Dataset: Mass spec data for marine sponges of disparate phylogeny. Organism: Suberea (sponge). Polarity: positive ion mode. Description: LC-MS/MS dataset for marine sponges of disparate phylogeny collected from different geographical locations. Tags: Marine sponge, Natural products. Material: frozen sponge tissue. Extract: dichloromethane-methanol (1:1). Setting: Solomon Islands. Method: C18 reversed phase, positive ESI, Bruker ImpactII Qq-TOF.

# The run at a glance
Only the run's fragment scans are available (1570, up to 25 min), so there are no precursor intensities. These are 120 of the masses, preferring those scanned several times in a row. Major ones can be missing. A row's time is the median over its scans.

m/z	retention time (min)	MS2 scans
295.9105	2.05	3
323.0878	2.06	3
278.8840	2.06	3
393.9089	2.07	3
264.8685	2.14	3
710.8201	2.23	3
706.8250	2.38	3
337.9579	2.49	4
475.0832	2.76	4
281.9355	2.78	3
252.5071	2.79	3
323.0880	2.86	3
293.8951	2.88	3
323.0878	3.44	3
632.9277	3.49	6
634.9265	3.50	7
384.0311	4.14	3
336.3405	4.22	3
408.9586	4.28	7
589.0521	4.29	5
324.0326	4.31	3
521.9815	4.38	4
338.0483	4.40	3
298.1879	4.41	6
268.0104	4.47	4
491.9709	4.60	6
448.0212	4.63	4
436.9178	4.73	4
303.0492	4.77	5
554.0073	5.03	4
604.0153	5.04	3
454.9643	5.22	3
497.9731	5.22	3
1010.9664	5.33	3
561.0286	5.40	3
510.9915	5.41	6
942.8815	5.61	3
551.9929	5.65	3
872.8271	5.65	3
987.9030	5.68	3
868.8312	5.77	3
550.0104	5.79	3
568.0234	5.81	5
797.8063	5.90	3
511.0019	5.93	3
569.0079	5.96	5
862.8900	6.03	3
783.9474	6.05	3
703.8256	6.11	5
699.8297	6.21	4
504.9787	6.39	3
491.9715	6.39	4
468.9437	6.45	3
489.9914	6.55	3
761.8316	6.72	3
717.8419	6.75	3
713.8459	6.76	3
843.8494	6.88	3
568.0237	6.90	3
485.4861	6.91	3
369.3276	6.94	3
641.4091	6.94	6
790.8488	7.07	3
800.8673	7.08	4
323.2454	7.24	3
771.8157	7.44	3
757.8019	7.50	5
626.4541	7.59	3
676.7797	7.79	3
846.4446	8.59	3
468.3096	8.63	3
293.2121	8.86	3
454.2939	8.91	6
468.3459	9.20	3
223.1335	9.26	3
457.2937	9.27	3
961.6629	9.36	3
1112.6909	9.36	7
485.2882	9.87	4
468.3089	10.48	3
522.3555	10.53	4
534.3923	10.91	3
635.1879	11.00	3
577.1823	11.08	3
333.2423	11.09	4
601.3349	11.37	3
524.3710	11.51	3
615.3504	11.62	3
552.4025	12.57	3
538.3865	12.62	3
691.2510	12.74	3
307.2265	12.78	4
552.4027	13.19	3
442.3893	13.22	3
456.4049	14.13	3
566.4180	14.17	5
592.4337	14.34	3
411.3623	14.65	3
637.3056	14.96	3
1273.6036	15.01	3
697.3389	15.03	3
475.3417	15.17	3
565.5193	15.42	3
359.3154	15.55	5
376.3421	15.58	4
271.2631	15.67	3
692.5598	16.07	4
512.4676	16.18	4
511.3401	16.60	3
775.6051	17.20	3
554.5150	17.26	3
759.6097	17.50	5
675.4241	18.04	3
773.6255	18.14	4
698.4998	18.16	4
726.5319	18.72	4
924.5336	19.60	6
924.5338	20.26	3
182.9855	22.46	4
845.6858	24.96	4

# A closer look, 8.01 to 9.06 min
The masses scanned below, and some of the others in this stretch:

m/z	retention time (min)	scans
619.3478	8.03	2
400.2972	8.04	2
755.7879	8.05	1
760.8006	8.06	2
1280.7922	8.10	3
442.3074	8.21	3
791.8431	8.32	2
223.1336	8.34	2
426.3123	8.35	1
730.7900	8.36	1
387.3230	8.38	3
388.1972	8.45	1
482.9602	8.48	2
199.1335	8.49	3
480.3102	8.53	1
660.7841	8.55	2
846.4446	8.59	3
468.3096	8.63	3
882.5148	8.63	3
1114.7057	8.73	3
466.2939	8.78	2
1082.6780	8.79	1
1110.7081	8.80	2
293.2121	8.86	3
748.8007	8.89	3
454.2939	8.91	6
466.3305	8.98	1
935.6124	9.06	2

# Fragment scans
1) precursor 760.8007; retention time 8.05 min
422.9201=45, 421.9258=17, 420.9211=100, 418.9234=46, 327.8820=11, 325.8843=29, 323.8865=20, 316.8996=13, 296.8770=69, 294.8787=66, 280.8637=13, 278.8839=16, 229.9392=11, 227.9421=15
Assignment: No annotation.

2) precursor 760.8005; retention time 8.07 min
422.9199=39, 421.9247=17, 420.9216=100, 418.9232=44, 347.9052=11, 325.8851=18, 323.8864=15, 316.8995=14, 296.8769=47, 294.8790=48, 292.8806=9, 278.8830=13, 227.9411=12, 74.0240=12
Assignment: Low-mass fragments fit 74.0240 C2H4NO2+.

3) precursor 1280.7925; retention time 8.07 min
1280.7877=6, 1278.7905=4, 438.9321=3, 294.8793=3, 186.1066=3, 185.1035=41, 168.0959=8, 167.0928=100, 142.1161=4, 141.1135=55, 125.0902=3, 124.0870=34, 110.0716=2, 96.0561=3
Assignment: Low-mass fragments fit 141.1135 C6H13N4+, 124.0870 C6H10N3+.

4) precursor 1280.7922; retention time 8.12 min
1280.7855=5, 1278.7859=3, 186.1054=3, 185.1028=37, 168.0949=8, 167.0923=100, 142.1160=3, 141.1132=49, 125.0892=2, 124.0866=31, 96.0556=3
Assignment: Low-mass fragments fit 141.1132 C6H13N4+, 124.0866 C6H10N3+.

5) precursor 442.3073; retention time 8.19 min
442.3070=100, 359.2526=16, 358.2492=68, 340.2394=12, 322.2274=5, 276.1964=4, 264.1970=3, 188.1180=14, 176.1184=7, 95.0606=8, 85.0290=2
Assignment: Likely formula C26H39N3O3 ([M+H]+, ion C26H40N3O3+).
Assigned peaks: 95.0606 C5H7N2+; 176.1184 C10H14N3+; 188.1180 C11H14N3+; 264.1970 C16H26NO2+; 276.1964 C17H26NO2+; 322.2274 C21H28N3+; 358.2492 C21H32N3O2+; 442.3070 precursor

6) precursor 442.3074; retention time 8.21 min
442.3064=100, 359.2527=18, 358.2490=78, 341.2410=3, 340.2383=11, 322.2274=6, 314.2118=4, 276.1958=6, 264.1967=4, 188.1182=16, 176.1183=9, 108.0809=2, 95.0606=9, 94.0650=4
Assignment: Likely formula C26H39N3O3 ([M+H]+, ion C26H40N3O3+).
Assigned peaks: 94.0650 C6H8N+; 95.0606 C5H7N2+; 176.1183 C10H14N3+; 188.1182 C11H14N3+; 264.1967 C16H26NO2+; 276.1958 C17H26NO2+; 314.2118 C20H28NO2+; 322.2274 C21H28N3+; 340.2383 C21H30N3O+; 358.2490 C21H32N3O2+; 442.3064 precursor

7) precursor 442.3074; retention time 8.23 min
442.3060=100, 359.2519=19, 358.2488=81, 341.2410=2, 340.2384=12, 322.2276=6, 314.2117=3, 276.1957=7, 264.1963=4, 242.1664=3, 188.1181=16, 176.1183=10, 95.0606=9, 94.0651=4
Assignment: Likely formula C26H39N3O3 ([M+H]+, ion C26H40N3O3+).
Assigned peaks: 94.0651 C6H8N+; 95.0606 C5H7N2+; 176.1183 C10H14N3+; 188.1181 C11H14N3+; 264.1963 C16H26NO2+; 276.1957 C17H26NO2+; 322.2276 C21H28N3+; 340.2384 C21H30N3O+; 358.2488 C21H32N3O2+; 442.3060 precursor

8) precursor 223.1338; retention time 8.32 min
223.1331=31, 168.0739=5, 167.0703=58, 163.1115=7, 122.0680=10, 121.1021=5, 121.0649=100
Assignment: Likely formula C13H18O3 ([M+H]+, ion C13H19O3+).
Assigned peaks: 121.0649 C8H9O+; 163.1115 C11H15O+; 167.0703 C9H11O3+; 223.1331 precursor
Possible structures for C13H18O3 [M+H]+ (probability): butyl 2-(4-methoxyphenyl)acetate, CCCCOC(=O)Cc1ccc(OC)cc1 (21%); something else (79%)

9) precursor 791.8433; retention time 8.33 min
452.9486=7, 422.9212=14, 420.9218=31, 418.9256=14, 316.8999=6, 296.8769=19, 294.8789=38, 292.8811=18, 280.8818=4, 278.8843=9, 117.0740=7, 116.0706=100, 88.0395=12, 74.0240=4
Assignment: Low-mass fragments fit 116.0706 C5H10NO2+, 88.0395 C3H6NO2+.

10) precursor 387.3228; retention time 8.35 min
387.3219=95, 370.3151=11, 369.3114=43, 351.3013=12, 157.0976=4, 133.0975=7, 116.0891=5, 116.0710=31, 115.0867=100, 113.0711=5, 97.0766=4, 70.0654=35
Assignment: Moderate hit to 3-hydroxyhexadecanoyl ornithine, CCCCCCCCCCCCCC(O)CC(=O)NC(CCCN)C(=O)O; C21H42N2O4 as [M+H]+. The formula is firmer than the structure. Ambiguous: (3-hydroxypentadecanoyl)lysine fits too.
Assigned peaks: 70.0654 C4H8N+; 113.0711 C5H9N2O+; 115.0867 C5H11N2O+; 116.0710 C5H10NO2+; 133.0975 C5H13N2O2+; 351.3013 C21H39N2O2+; 369.3114 C21H41N2O3+; 387.3219 precursor

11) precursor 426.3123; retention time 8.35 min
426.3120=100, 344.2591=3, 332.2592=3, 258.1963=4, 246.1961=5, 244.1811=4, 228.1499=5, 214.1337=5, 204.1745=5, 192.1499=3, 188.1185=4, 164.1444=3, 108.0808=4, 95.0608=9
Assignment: Candidate ion formulas, none certain: C26H40N3O2+, score 0.18. Low-mass fragments fit 108.0808 C7H10N+, 95.0608 C5H7N2+.

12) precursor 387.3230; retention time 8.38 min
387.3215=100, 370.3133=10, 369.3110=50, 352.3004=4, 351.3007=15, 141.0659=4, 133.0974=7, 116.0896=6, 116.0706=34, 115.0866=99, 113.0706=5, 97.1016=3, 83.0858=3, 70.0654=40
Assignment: Tentatively 3-hydroxyhexadecanoyl ornithine, CCCCCCCCCCCCCC(O)CC(=O)NC(CCCN)C(=O)O or a related isomer (C21H42N2O4, [M+H]+).
Assigned peaks: 70.0654 C4H8N+; 113.0706 C5H9N2O+; 115.0866 C5H11N2O+; 116.0706 C5H10NO2+; 133.0974 C5H13N2O2+; 141.0659 C6H9N2O2+; 351.3007 C21H39N2O2+; 369.3110 C21H41N2O3+; 387.3215 precursor

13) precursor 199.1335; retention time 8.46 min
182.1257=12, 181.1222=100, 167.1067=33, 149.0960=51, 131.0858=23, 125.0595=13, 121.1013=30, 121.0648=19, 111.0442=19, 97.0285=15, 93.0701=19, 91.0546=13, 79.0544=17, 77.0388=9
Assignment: Composition C11H19O3+; not identified further.
Assigned peaks: 77.0388 C6H5+; 79.0544 C6H7+; 91.0546 C7H7+; 93.0701 C7H9+; 97.0285 C5H5O2+; 111.0442 C6H7O2+; 121.0648 C8H9O+; 121.1013 C9H13+; 125.0595 C7H9O2+; 131.0858 C10H11+; 149.0960 C10H13O+; 167.1067 C10H15O2+; 181.1222 C11H17O2+

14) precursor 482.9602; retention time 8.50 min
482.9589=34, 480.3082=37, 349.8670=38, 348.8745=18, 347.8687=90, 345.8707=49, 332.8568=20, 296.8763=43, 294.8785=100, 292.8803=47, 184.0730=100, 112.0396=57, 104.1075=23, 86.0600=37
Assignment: Reads as inorganic or metal-containing ion.

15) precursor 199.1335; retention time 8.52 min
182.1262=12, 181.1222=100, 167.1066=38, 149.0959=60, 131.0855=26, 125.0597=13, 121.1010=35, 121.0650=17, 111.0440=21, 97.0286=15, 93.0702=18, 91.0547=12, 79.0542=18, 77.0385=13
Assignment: Composition C11H19O3+; not identified further.
Assigned peaks: 77.0385 C6H5+; 79.0542 C6H7+; 91.0547 C7H7+; 93.0702 C7H9+; 97.0286 C5H5O2+; 111.0440 C6H7O2+; 121.0650 C8H9O+; 121.1010 C9H13+; 125.0597 C7H9O2+; 131.0855 C10H11+; 149.0959 C10H13O+; 167.1066 C10H15O2+; 181.1222 C11H17O2+

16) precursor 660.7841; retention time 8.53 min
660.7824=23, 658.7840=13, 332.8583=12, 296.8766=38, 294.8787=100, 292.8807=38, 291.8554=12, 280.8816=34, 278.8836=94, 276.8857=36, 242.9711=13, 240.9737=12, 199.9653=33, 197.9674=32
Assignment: Reads as inorganic or metal-containing ion.

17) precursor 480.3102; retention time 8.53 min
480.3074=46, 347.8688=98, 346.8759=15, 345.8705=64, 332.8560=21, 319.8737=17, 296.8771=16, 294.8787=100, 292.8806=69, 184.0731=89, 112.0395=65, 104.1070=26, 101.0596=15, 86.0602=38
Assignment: Level 3: LPC 15:1 | C23H46NO7P | [M+H]+.
Assigned peaks: 86.0602 C4H8NO+; 101.0596 C5H9O2+; 104.1070 C5H14NO+; 112.0395 C5H6NO2+; 184.0731 C5H15NO4P+; 480.3074 precursor

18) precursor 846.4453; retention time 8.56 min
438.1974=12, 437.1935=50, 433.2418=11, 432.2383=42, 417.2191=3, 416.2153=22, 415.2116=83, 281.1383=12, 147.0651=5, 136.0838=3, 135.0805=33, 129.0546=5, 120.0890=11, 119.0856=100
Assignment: Low-mass fragments fit 135.0805 C9H11O+, 129.0546 C6H9O3+, 119.0856 C9H11+.

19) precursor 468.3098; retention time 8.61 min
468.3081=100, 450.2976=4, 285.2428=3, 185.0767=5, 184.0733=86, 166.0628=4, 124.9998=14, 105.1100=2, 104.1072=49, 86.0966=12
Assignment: Fragments are those of a lysophosphatidylcholine. Mass fits LPC 14:0, C22H46NO7P, as [M+H]+.
Assigned peaks: 86.0966 C5H12N+; 104.1072 C5H14NO+; 124.9998 C2H6O4P+; 166.0628 C5H13NO3P+; 184.0733 C5H15NO4P+; 450.2976 C22H45NO6P+; 468.3081 precursor

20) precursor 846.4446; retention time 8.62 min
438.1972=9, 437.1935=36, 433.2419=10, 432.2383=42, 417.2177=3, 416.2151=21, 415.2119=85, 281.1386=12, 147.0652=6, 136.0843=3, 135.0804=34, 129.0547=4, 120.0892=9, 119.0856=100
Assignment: Low-mass fragments fit 135.0804 C9H11O+, 119.0856 C9H11+.

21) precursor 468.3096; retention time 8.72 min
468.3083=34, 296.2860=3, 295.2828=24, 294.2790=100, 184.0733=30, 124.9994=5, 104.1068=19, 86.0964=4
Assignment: Composition C22H47NO7P+; not identified further.
Assigned peaks: 104.1068 C5H14NO+; 124.9994 C2H6O4P+; 184.0733 C5H15NO4P+; 294.2790 C19H36NO+; 468.3083 precursor

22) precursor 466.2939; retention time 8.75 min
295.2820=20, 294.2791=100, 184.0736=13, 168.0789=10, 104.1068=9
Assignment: Composition C22H45NO7P+; not identified further.
Assigned peaks: 104.1068 C5H14NO+; 168.0789 C5H15NO3P+; 184.0736 C5H15NO4P+; 294.2791 C19H36NO+

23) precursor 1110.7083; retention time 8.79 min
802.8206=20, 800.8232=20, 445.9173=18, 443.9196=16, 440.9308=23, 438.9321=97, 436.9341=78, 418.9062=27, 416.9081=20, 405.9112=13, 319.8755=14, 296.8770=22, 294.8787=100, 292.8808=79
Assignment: Unassigned.

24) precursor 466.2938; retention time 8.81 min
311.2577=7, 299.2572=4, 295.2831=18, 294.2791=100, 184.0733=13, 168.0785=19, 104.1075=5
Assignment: Best ion formula, uncertain: C22H45NO7P+.
Assigned peaks: 104.1075 C5H14NO+; 168.0785 C5H15NO3P+; 184.0733 C5H15NO4P+; 294.2791 C19H36NO+; 299.2572 C18H35O3+; 311.2577 C19H35O3+

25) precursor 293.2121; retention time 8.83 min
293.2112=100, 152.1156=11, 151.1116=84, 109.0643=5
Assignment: Best ion formula, uncertain: C18H29O3+. This scan alone may not settle the call.
Assigned peaks: 109.0643 C7H9O+; 151.1116 C10H15O+; 293.2112 precursor
Possible structures for C18H28O3 [M+H]+ (probability): Mueggelone, CCC=CCC1OC1C=CC1CCCCCCCC(=O)O1 (15%); something else (85%)

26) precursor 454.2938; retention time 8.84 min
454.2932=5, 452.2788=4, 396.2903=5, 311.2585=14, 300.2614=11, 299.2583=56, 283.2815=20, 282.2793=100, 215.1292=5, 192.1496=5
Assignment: Tentatively GPNAE 16:0, CCCCCCCCCCCCCCCC(=O)NCCOP(=O)(O)OCC(O)CO or a related isomer (C21H44NO7P, [M+H]+). This scan alone may not settle the call.
Assigned peaks: 282.2793 C18H36NO+; 299.2583 C18H35O3+; 311.2585 C19H35O3+; 454.2932 precursor

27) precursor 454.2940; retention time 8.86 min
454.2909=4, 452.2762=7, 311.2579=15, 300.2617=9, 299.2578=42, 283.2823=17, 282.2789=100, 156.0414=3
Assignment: Tentatively GPNAE 16:0, CCCCCCCCCCCCCCCC(=O)NCCOP(=O)(O)OCC(O)CO or a related isomer (C21H44NO7P, [M+H]+). Class: Glycerophospholipids. This scan alone may not settle the call.
Assigned peaks: 282.2789 C18H36NO+; 299.2578 C18H35O3+; 311.2579 C19H35O3+; 454.2909 precursor
Possible structures for C21H44NO7P [M+H]+ (probability): GPNAE 16:0, CCCCCCCCCCCCCCCC(=O)NCCOP(=O)(O)OCC(O)CO (28%); CCCCCCCCCCCCCCCC(=O)C(CN)OP(=O)(O)OCC(O)CO (8%); CCC(C)CCCCCCCCCCC(=O)OCC(O)COP(=O)(O)OCCNC (7%); something else (57%)

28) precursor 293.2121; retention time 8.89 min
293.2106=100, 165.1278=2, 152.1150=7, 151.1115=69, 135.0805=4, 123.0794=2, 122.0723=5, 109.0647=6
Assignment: Best ion formula, uncertain: C18H29O3+. This scan alone may not settle the call.
Assigned peaks: 109.0647 C7H9O+; 135.0805 C9H11O+; 151.1115 C10H15O+; 293.2106 precursor
Possible structures for C18H28O3 [M+H]+ (probability): Mueggelone, CCC=CCC1OC1C=CC1CCCCCCCC(=O)O1 (15%); something else (85%)

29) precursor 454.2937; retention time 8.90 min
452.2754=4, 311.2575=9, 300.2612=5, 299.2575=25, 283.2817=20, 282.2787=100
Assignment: Tentatively GPNAE 16:0, CCCCCCCCCCCCCCCC(=O)NCCOP(=O)(O)OCC(O)CO or a related isomer (C21H44NO7P, [M+H]+). This scan alone may not settle the call.
Assigned peaks: 282.2787 C18H36NO+; 299.2575 C18H35O3+; 311.2575 C19H35O3+
Possible structures for C21H44NO7P [M+H]+ (probability): GPNAE 16:0, CCCCCCCCCCCCCCCC(=O)NCCOP(=O)(O)OCC(O)CO (28%); CCCCCCCCCCCCCCCC(=O)C(CN)OP(=O)(O)OCC(O)CO (8%); CCC(C)CCCCCCCCCCC(=O)OCC(O)COP(=O)(O)OCCNC (7%); something else (57%)

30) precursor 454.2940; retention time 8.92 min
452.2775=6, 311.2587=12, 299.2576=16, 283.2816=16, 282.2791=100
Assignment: Tentatively GPNAE 16:0, CCCCCCCCCCCCCCCC(=O)NCCOP(=O)(O)OCC(O)CO or a related isomer (C21H44NO7P, [M+H]+). Class: Glycerophospholipids.
Assigned peaks: 282.2791 C18H36NO+; 299.2576 C18H35O3+; 311.2587 C19H35O3+

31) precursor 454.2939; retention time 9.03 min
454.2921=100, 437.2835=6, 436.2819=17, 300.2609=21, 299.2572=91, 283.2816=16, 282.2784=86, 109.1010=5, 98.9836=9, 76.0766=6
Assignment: Best ion formula, uncertain: C21H45NO7P+.
Assigned peaks: 76.0766 C3H10NO+; 98.9836 H4O4P+; 109.1010 C8H13+; 282.2784 C18H36NO+; 299.2572 C18H35O3+; 436.2819 C21H43NO6P+; 454.2921 precursor
Possible structures for C21H44NO7P [M+H]+ (probability): CCC(C)CCCCCCCCCCC(=O)OCC(O)COP(=O)(O)OCCNC (16%); CCCCCCCCCCCCCCC(=O)OCC(O)COP(=O)(O)OCCNC (in silico) (5%); GPNAE 16:0, CCCCCCCCCCCCCCCC(=O)NCCOP(=O)(O)OCC(O)CO (3%); something else (76%)

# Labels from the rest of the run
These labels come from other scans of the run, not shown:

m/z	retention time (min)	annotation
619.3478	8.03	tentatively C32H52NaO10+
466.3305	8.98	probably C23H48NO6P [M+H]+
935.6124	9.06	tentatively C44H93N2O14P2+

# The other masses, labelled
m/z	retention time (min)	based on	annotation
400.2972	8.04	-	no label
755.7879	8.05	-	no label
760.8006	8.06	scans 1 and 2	no label
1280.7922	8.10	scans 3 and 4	no label
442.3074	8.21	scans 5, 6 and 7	probably C26H39N3O3 [M+H]+
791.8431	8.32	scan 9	no label
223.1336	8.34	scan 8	probably C13H18O3 [M+H]+
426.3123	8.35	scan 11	no label
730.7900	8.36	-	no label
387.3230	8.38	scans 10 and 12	tentatively 3-hydroxyhexadecanoyl ornithine or an isomer, C21H42N2O4 [M+H]+
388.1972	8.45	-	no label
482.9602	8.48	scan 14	probably an inorganic or metal-containing ion
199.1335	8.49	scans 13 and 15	C11H19O3+
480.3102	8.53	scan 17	LPC 15:1, C23H46NO7P [M+H]+
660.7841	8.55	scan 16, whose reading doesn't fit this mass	no label
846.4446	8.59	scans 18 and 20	no label
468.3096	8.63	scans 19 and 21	LPC 14:0, C22H46NO7P [M+H]+
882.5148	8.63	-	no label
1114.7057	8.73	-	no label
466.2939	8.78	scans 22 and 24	C22H45NO7P+
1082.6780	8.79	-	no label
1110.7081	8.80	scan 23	no label
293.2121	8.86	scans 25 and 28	tentatively C18H29O3+
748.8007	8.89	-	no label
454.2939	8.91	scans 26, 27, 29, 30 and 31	tentatively GPNAE 16:0 or an isomer, C21H44NO7P [M+H]+